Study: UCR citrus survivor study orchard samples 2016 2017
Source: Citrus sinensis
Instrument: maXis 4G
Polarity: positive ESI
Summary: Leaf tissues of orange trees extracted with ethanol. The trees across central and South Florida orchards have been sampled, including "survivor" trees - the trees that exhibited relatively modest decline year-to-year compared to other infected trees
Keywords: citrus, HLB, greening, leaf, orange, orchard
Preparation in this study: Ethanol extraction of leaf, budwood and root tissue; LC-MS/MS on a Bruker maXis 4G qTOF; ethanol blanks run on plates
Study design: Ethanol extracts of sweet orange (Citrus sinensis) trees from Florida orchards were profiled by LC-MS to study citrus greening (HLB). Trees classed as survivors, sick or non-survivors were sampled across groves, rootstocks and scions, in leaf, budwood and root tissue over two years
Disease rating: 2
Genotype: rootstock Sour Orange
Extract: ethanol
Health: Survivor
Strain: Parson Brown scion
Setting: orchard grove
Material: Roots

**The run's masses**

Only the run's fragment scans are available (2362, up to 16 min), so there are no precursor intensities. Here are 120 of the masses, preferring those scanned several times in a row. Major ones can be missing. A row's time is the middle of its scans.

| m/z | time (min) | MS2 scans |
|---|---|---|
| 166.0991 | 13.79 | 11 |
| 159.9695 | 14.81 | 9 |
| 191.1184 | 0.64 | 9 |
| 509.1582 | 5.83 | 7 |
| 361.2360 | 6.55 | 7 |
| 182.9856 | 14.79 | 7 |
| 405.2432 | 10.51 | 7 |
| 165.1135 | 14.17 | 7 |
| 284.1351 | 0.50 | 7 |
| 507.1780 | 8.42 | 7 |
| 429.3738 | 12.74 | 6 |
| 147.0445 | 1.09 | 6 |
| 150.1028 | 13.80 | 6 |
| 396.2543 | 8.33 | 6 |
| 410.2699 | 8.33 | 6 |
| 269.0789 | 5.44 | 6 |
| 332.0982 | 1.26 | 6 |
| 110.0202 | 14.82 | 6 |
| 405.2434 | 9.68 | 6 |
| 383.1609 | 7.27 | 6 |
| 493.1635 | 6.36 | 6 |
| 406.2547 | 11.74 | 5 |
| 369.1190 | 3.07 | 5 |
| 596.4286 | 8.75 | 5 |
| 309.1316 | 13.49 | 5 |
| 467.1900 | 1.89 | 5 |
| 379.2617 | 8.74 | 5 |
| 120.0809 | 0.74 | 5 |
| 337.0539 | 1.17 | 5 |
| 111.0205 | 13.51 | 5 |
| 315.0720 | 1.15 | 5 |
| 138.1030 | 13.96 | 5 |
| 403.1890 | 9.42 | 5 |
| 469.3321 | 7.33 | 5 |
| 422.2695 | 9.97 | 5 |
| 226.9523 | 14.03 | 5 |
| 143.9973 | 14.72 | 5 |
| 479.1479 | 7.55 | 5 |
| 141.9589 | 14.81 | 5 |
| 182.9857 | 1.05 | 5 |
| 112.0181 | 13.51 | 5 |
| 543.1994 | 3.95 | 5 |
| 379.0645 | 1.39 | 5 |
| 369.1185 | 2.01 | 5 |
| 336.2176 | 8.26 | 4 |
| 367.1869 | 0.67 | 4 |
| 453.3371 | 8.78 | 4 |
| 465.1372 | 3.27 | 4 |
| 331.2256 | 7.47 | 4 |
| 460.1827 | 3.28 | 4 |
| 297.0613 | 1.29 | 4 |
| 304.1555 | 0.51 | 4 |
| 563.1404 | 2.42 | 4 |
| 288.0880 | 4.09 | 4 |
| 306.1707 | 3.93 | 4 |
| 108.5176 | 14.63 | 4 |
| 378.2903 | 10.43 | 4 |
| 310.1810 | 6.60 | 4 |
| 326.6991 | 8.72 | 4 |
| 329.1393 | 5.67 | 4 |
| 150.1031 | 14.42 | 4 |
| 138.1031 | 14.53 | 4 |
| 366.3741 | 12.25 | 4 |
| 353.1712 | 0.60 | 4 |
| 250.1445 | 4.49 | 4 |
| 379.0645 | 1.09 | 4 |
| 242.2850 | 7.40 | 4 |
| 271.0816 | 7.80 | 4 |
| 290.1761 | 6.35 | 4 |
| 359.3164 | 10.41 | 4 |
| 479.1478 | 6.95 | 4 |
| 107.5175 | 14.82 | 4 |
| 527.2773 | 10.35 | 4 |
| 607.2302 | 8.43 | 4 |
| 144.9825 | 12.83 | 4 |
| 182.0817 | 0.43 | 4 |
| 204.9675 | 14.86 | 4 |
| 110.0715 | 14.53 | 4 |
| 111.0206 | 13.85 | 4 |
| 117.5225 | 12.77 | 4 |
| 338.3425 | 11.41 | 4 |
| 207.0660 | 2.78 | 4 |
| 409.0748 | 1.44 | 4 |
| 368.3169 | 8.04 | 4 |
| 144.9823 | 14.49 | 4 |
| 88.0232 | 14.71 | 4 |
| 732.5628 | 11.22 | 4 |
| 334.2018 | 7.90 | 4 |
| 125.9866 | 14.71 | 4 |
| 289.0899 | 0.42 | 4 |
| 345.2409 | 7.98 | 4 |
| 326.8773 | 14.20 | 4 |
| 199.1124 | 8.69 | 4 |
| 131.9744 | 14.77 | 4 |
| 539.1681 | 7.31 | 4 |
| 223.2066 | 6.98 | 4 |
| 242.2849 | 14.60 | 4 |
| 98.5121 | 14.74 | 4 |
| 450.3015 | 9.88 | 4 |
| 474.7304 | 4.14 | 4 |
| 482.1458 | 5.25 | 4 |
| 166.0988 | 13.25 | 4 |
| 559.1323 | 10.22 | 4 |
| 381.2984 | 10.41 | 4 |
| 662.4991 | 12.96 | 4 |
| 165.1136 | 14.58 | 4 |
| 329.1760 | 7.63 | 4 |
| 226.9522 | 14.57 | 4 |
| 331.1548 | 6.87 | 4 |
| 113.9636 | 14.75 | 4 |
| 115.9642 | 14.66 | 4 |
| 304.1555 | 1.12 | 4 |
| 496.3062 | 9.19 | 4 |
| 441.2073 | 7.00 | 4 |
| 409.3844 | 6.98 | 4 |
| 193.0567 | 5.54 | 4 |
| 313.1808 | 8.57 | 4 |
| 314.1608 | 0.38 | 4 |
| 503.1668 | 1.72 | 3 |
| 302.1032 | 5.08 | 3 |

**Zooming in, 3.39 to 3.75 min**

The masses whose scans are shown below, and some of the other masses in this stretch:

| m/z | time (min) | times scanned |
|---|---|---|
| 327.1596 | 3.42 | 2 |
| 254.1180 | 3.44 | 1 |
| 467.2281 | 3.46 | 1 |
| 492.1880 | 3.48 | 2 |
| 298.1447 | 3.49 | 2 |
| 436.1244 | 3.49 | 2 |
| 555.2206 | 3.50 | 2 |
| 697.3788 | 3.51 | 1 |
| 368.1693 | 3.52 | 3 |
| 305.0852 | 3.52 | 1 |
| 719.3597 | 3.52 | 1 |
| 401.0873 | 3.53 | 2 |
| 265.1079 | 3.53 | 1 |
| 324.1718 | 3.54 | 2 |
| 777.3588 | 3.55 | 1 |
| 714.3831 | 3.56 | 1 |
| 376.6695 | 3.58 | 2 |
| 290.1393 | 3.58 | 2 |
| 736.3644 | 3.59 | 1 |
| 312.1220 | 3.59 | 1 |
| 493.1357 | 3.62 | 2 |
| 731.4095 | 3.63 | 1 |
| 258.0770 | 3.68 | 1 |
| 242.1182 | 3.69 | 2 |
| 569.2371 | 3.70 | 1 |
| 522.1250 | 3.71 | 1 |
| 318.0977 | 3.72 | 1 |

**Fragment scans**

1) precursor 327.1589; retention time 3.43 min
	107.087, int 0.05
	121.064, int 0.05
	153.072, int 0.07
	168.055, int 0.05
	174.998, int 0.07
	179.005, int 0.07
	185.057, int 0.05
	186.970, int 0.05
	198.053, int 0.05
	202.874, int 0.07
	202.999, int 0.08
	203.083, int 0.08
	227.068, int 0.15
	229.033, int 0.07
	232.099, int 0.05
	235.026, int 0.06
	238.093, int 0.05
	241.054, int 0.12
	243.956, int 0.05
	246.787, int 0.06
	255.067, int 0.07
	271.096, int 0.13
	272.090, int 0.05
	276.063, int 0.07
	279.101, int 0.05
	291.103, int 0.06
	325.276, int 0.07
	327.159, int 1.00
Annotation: Best ion formula, uncertain: C20H23O4+. This scan alone may not settle the call.

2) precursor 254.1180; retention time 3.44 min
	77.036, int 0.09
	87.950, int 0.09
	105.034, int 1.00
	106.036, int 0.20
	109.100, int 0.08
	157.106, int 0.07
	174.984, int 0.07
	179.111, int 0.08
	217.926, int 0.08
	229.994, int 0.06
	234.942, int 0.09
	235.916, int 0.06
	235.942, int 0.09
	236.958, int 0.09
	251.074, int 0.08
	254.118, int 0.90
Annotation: Ion formula C16H16NO2+; adduct and structure open. This scan alone may not settle the call. (p = 0.97).
Annotated peaks:
- 254.118 precursor
- 105.034 C7H5O+

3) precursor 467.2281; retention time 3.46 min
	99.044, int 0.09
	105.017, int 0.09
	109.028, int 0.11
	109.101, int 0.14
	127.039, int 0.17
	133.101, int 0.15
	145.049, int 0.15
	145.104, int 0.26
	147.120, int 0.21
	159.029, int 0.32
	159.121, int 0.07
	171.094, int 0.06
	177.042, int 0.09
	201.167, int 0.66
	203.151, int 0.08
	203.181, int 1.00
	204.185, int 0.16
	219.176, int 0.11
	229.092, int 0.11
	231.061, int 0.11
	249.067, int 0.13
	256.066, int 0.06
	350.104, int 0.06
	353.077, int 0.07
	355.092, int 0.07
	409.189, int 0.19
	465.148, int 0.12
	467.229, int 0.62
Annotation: Best ion formula, uncertain: C24H35O9+. This scan alone may not settle the call.

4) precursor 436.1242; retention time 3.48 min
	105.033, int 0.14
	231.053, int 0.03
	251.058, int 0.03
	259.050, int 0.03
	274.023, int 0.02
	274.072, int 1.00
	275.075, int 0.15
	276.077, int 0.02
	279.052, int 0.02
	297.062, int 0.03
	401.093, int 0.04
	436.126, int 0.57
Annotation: Best ion formula, uncertain: C20H22NO10+. This scan alone may not settle the call. (p = 0.84).
Annotated peaks:
- 436.126 precursor
- 274.072 C14H12NO5+
- 105.033 C7H5O+

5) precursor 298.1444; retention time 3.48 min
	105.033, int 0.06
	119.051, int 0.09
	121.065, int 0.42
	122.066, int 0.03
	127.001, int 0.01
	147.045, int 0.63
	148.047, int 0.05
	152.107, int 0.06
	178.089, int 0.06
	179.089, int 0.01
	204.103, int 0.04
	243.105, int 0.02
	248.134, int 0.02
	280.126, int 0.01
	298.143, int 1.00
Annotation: Best ion formula, uncertain: C18H20NO3+. This scan alone may not settle the call. (p = 0.82).
Annotated peaks:
- 298.143 precursor
- 204.103 C12H14NO2+ loss of C6H6O
- 152.107 C9H14NO+
- 147.045 C9H7O2+
- 121.065 C8H9O+
- 105.033 C7H5O+

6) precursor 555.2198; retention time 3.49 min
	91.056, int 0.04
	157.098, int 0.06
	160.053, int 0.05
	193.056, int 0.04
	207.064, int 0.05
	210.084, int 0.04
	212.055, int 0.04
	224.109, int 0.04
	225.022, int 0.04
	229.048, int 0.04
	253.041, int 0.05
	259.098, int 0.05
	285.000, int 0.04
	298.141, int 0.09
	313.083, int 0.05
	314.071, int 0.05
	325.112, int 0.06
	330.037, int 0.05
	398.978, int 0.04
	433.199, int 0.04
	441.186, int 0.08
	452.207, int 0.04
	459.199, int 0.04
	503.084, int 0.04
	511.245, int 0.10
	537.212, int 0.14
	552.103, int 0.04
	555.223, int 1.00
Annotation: Best ion formula, uncertain: C28H36NaO10+. This scan alone may not settle the call.

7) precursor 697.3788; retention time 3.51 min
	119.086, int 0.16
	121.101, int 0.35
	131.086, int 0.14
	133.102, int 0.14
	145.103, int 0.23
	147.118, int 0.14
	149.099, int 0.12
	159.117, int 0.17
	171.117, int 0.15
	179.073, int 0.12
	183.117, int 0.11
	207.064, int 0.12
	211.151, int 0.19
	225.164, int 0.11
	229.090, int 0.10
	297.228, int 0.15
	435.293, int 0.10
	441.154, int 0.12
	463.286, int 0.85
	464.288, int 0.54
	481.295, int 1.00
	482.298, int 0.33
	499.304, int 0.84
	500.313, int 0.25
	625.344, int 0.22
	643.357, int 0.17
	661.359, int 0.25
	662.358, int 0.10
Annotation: By mass alone: 159.117 C12H15+, 119.086 C9H11+.

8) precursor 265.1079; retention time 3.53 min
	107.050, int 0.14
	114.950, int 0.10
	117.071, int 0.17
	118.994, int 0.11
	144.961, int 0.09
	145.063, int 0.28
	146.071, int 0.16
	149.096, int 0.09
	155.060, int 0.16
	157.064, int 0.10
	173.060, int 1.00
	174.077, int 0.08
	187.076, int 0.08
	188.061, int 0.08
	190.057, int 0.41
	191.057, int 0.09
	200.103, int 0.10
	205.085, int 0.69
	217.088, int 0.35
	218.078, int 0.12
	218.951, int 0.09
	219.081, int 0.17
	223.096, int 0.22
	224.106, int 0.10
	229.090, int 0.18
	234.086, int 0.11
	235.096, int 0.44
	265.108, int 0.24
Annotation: Ion formula C14H17O5+; adduct and structure open. (p = 0.96).
Annotated peaks:
- 265.108 precursor
- 235.096 C13H15O4+ loss of CH2O
- 205.085 C12H13O3+ loss of C2H4O2
- 187.076 C12H11O2+ loss of C2H6O3
- 173.060 C11H9O2+ loss of C3H8O3
- 157.064 C11H9O+
- 149.096 C10H13O+
- 117.071 C9H9+
- 107.050 C7H7O+

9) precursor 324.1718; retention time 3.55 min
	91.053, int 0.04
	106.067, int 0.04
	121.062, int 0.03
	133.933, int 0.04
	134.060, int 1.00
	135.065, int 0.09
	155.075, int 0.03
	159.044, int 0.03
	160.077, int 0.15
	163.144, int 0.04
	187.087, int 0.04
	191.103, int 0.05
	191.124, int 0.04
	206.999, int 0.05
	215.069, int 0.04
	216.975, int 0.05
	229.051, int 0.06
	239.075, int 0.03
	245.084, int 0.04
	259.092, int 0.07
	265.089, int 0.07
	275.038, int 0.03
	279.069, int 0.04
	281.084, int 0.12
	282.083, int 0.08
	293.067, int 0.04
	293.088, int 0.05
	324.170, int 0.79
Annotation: Best ion formula, uncertain: C19H22N3O2+. (p = 0.64).
Annotated peaks:
- 324.170 precursor
- 134.060 C8H8NO+

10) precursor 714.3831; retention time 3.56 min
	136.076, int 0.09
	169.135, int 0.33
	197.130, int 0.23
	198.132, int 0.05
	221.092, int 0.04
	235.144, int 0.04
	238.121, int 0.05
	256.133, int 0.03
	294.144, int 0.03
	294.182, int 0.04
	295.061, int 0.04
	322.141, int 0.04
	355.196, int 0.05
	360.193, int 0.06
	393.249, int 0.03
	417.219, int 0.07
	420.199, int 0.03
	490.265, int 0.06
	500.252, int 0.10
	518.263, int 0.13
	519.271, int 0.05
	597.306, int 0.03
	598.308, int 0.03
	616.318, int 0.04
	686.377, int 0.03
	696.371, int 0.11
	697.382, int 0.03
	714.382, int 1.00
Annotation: C35H52N7O9+; most likely C35H51N7O9 as [M+H]+. No structure assigned. (p = 0.97).
Annotated peaks:
- 714.382 precursor
- 696.371 C35H50N7O8+ loss of H2O
- 500.252 C25H34N5O6+
- 490.265 C21H38N4O9+•
- 417.219 C26H29N2O3+
- 393.249 C19H37O8+
- 295.061 C17H11O5+
- 294.182 C15H24N3O3+
- 256.133 C16H18NO2+
- 235.144 C13H19N2O2+
- 221.092 C11H13N2O3+
- 197.130 C10H17N2O2+
- 169.135 C9H17N2O+
- 136.076 C8H10NO+
Structure candidates for C35H51N7O9 [M+H]+, most likely first:
- CC(C)C1NC(=O)C2CCCN2C(=O)C(C(C)C)NC(=O)C2CCCN2C(=O)C(C(C)O)NC(=O)CNC(=O)C(Cc2ccc(O)cc2)NC1=O (in silico) 0.21
- not listed 0.79

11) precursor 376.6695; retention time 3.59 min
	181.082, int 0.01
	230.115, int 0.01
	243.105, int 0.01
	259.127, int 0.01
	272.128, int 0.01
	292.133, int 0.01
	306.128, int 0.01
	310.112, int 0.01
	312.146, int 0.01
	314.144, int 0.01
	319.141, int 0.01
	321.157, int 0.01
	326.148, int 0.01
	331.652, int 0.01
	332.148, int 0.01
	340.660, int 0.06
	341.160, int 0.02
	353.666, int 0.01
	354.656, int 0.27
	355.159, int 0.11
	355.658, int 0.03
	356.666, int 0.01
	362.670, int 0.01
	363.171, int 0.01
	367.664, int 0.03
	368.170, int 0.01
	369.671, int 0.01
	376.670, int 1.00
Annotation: Reads as inorganic or metal-containing ion. This scan alone may not settle the call. (p = 0.78)

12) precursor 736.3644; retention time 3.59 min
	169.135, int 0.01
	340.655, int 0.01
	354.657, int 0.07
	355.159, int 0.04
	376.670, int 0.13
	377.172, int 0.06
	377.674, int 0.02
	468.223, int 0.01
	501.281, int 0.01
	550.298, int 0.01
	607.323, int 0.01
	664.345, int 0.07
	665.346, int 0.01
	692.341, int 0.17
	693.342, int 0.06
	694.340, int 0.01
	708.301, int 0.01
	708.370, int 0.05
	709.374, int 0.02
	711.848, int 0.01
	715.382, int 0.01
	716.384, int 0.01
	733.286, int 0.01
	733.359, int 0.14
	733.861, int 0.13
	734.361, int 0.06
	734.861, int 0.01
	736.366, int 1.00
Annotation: Appears at about the same time as scan 10, and together they fit one molecule, C35H51N7O9, as [M+H]+ there and [M+Na]+ here. So this ion is probably C35H51N7NaO9+.

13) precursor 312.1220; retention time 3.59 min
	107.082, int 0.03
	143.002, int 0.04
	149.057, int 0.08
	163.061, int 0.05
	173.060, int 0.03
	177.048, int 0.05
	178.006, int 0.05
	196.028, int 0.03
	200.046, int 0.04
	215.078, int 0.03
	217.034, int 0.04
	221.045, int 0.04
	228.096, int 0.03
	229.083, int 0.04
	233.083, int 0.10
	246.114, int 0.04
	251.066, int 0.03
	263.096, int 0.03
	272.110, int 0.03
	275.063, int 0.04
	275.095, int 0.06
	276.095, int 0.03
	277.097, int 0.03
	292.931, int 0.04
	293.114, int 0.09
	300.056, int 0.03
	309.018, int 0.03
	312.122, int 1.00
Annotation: Ion formula C16H19NNaO4+; adduct and structure open. Another ion of the same compound would help confirm this.

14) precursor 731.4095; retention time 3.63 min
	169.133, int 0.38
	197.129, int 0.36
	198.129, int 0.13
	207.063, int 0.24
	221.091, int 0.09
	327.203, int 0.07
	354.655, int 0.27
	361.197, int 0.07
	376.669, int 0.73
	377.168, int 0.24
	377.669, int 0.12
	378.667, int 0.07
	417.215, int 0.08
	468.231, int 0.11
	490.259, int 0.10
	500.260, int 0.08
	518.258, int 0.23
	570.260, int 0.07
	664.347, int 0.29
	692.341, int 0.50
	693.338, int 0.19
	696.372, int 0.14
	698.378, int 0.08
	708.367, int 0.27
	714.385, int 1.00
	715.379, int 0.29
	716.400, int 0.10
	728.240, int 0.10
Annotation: Elutes with scan 10, and together they fit one molecule, C35H51N7O9, as [M+H]+ there and [M+NH4]+ here. So this ion is probably C35H55N8O9+.
Annotated peaks:
- 715.379 C34H51N8O9+ loss of CH4
- 714.385 C35H52N7O9+ loss of NH3
- 696.372 C35H50N7O8+ loss of H2O + NH3
- 664.347 C34H46N7O7+
- 518.258 C20H36N7O9+
- 500.260 C23H38N3O9+
- 490.259 C30H36NO5+
- 468.231 C15H32N8O9+•
- 377.168 C14H25N4O8+
- 361.197 C16H29N2O7+
- 207.063 C7H7N6O2+
- 197.129 C10H17N2O2+
- 169.133 C9H17N2O+
Structure candidates for C35H51N7O9 [M+NH4]+, most likely first:
- CC(C)C1NC(=O)C2CCCN2C(=O)C(C(C)C)NC(=O)C2CCCN2C(=O)C(C(C)O)NC(=O)CNC(=O)C(Cc2ccc(O)cc2)NC1=O (in silico) 0.10
- not listed 0.90

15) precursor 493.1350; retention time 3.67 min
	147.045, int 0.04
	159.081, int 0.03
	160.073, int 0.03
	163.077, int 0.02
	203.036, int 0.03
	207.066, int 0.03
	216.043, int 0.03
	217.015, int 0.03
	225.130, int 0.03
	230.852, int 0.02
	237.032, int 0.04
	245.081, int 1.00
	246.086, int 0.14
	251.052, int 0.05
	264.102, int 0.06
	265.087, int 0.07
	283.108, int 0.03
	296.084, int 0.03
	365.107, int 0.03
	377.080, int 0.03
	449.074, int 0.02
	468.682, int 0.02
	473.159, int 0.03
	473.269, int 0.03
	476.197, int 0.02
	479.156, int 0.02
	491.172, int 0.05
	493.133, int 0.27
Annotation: Best ion formula, uncertain: C23H25O12+. This scan alone may not settle the call. (p = 0.87).
Annotated peaks:
- 493.133 precursor
- 245.081 C14H13O4+
- 147.045 C9H7O2+

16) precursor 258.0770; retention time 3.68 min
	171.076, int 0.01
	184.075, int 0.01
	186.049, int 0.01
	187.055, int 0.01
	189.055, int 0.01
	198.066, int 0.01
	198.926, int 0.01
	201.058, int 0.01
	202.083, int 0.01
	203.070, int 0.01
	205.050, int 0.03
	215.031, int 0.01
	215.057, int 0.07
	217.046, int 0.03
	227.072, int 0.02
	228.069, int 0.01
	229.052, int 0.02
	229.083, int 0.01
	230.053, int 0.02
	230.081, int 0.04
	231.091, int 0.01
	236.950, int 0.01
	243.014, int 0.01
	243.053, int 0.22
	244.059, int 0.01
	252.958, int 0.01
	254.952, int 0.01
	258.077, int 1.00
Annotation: C14H12NO4+; most likely C14H11NO4 as [M+H]+. No structure assigned. (p = 0.82).
Annotated peaks:
- 258.077 precursor
- 243.053 C13H9NO4+•
- 230.081 C13H12NO3+ loss of CO
- 215.057 C12H9NO3+•
- 205.050 C11H9O4+ loss of C3H3N
- 203.070 C12H11O3+ loss of C2HNO
- 189.055 C11H9O3+ loss of C3H3NO
- 184.075 C12H10NO+ loss of C2H2O3
Structure candidates for C14H11NO4 [M+H]+, most likely first:
- 1,3,5-Trihydroxy-10-methylacridone, Cn1c2cc(O)cc(O)c2c(=O)c2cccc(O)c21 0.18
- 1,3,8-trihydroxy-10-methylacridin-9-one, Cn1c2cccc(O)c2c(=O)c2c(O)cc(O)cc21 0.07
- 1,2-dihydroxy-7-methoxy-10H-acridin-9-one, COc1ccc2[nH]c3ccc(O)c(O)c3c(=O)c2c1 0.06
- not listed 0.69

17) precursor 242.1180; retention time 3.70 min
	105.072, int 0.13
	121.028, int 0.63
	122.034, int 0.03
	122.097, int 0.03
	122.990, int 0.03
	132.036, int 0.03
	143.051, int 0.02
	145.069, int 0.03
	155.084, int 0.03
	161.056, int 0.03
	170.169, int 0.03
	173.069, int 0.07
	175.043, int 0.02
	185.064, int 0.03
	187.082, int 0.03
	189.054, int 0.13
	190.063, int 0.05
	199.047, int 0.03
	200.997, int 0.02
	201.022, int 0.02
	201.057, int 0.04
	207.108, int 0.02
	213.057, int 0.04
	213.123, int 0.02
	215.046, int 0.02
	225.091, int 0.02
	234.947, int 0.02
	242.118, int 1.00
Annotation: Best ion formula, uncertain: C15H16NO2+. (p = 0.89). Class: Benzene and substituted derivatives. This scan alone may not settle the call.
Annotated peaks:
- 242.118 precursor
- 122.097 C8H12N+
- 121.028 C7H5O2+

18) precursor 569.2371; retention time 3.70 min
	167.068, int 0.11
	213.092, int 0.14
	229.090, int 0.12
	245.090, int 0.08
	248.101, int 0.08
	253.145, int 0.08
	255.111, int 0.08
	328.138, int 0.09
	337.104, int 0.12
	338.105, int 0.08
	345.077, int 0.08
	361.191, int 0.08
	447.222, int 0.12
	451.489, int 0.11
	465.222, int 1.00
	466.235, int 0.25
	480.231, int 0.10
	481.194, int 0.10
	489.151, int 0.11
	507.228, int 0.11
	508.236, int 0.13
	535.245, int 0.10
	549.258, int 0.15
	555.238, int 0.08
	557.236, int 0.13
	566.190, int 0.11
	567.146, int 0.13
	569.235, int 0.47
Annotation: Best ion formula, uncertain: C29H38NaO10+. This scan alone may not settle the call.

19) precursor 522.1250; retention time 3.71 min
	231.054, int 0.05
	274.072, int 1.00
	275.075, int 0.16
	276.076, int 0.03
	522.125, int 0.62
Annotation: Candidate ion formulas, none certain: C27H24NO8S+ 0.08.

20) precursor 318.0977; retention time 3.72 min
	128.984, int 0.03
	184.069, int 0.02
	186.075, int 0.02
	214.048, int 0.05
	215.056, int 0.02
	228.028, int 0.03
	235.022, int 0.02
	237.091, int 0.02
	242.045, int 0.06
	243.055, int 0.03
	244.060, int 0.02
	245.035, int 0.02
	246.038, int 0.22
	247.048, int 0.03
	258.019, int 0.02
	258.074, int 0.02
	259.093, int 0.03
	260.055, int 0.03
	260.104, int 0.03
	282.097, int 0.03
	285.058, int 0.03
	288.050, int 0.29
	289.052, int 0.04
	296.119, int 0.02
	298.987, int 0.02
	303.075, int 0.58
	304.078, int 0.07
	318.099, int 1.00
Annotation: C16H16NO6+; most likely C16H15NO6 as [M+H]+. No structure assigned.

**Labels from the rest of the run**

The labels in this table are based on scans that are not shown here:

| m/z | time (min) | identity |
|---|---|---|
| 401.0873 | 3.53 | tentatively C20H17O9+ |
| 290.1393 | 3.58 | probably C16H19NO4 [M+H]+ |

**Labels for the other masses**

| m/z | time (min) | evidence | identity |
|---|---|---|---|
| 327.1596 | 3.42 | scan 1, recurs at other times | tentatively C20H23O4+ (perhaps background, or a peak's tail) |
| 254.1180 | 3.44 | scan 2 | probably C16H16NO2+ |
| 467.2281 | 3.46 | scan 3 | tentatively C24H35O9+ |
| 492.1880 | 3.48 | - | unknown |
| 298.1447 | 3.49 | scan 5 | tentatively C18H20NO3+ |
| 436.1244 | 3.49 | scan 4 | tentatively C20H22NO10+ |
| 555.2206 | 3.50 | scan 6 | tentatively C28H36NaO10+ |
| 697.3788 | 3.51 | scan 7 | unknown |
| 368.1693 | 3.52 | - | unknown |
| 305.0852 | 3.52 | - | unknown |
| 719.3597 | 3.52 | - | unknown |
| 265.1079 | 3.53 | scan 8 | C14H17O5+ |
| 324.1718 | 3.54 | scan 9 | tentatively C19H22N3O2+ |
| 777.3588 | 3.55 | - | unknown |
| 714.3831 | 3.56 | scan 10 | probably C35H51N7O9 [M+H]+ |
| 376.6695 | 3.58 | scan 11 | probably an inorganic or metal-containing ion |
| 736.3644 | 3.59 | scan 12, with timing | probably [M+Na]+ of the molecule that gives 714.3831 (C35H51N7O9) |
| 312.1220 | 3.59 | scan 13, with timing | probably [M+Na]+ of the molecule that gives 290.1393 (C16H19NO4) |
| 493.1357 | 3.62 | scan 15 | tentatively C23H25O12+ |
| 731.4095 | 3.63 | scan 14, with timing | probably [M+NH4]+ of the molecule that gives 714.3831 (C35H51N7O9) |
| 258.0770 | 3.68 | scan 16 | probably C14H11NO4 [M+H]+ |
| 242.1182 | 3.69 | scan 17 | tentatively C15H16NO2+ |
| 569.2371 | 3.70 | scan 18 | tentatively C29H38NaO10+ |
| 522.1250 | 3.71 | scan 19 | unknown |
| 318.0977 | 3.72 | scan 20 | probably C16H15NO6 [M+H]+ |

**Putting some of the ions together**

- At 3.56 min, 3 masses probably come from one molecule, C35H51N7O9: 714.3831 [M+H]+, 736.3644 [M+Na]+ and 731.4095 [M+NH4]+.
- At 3.58 min, 2 masses probably come from one molecule, C16H19NO4: 290.1393 [M+H]+ and 312.1220 [M+Na]+.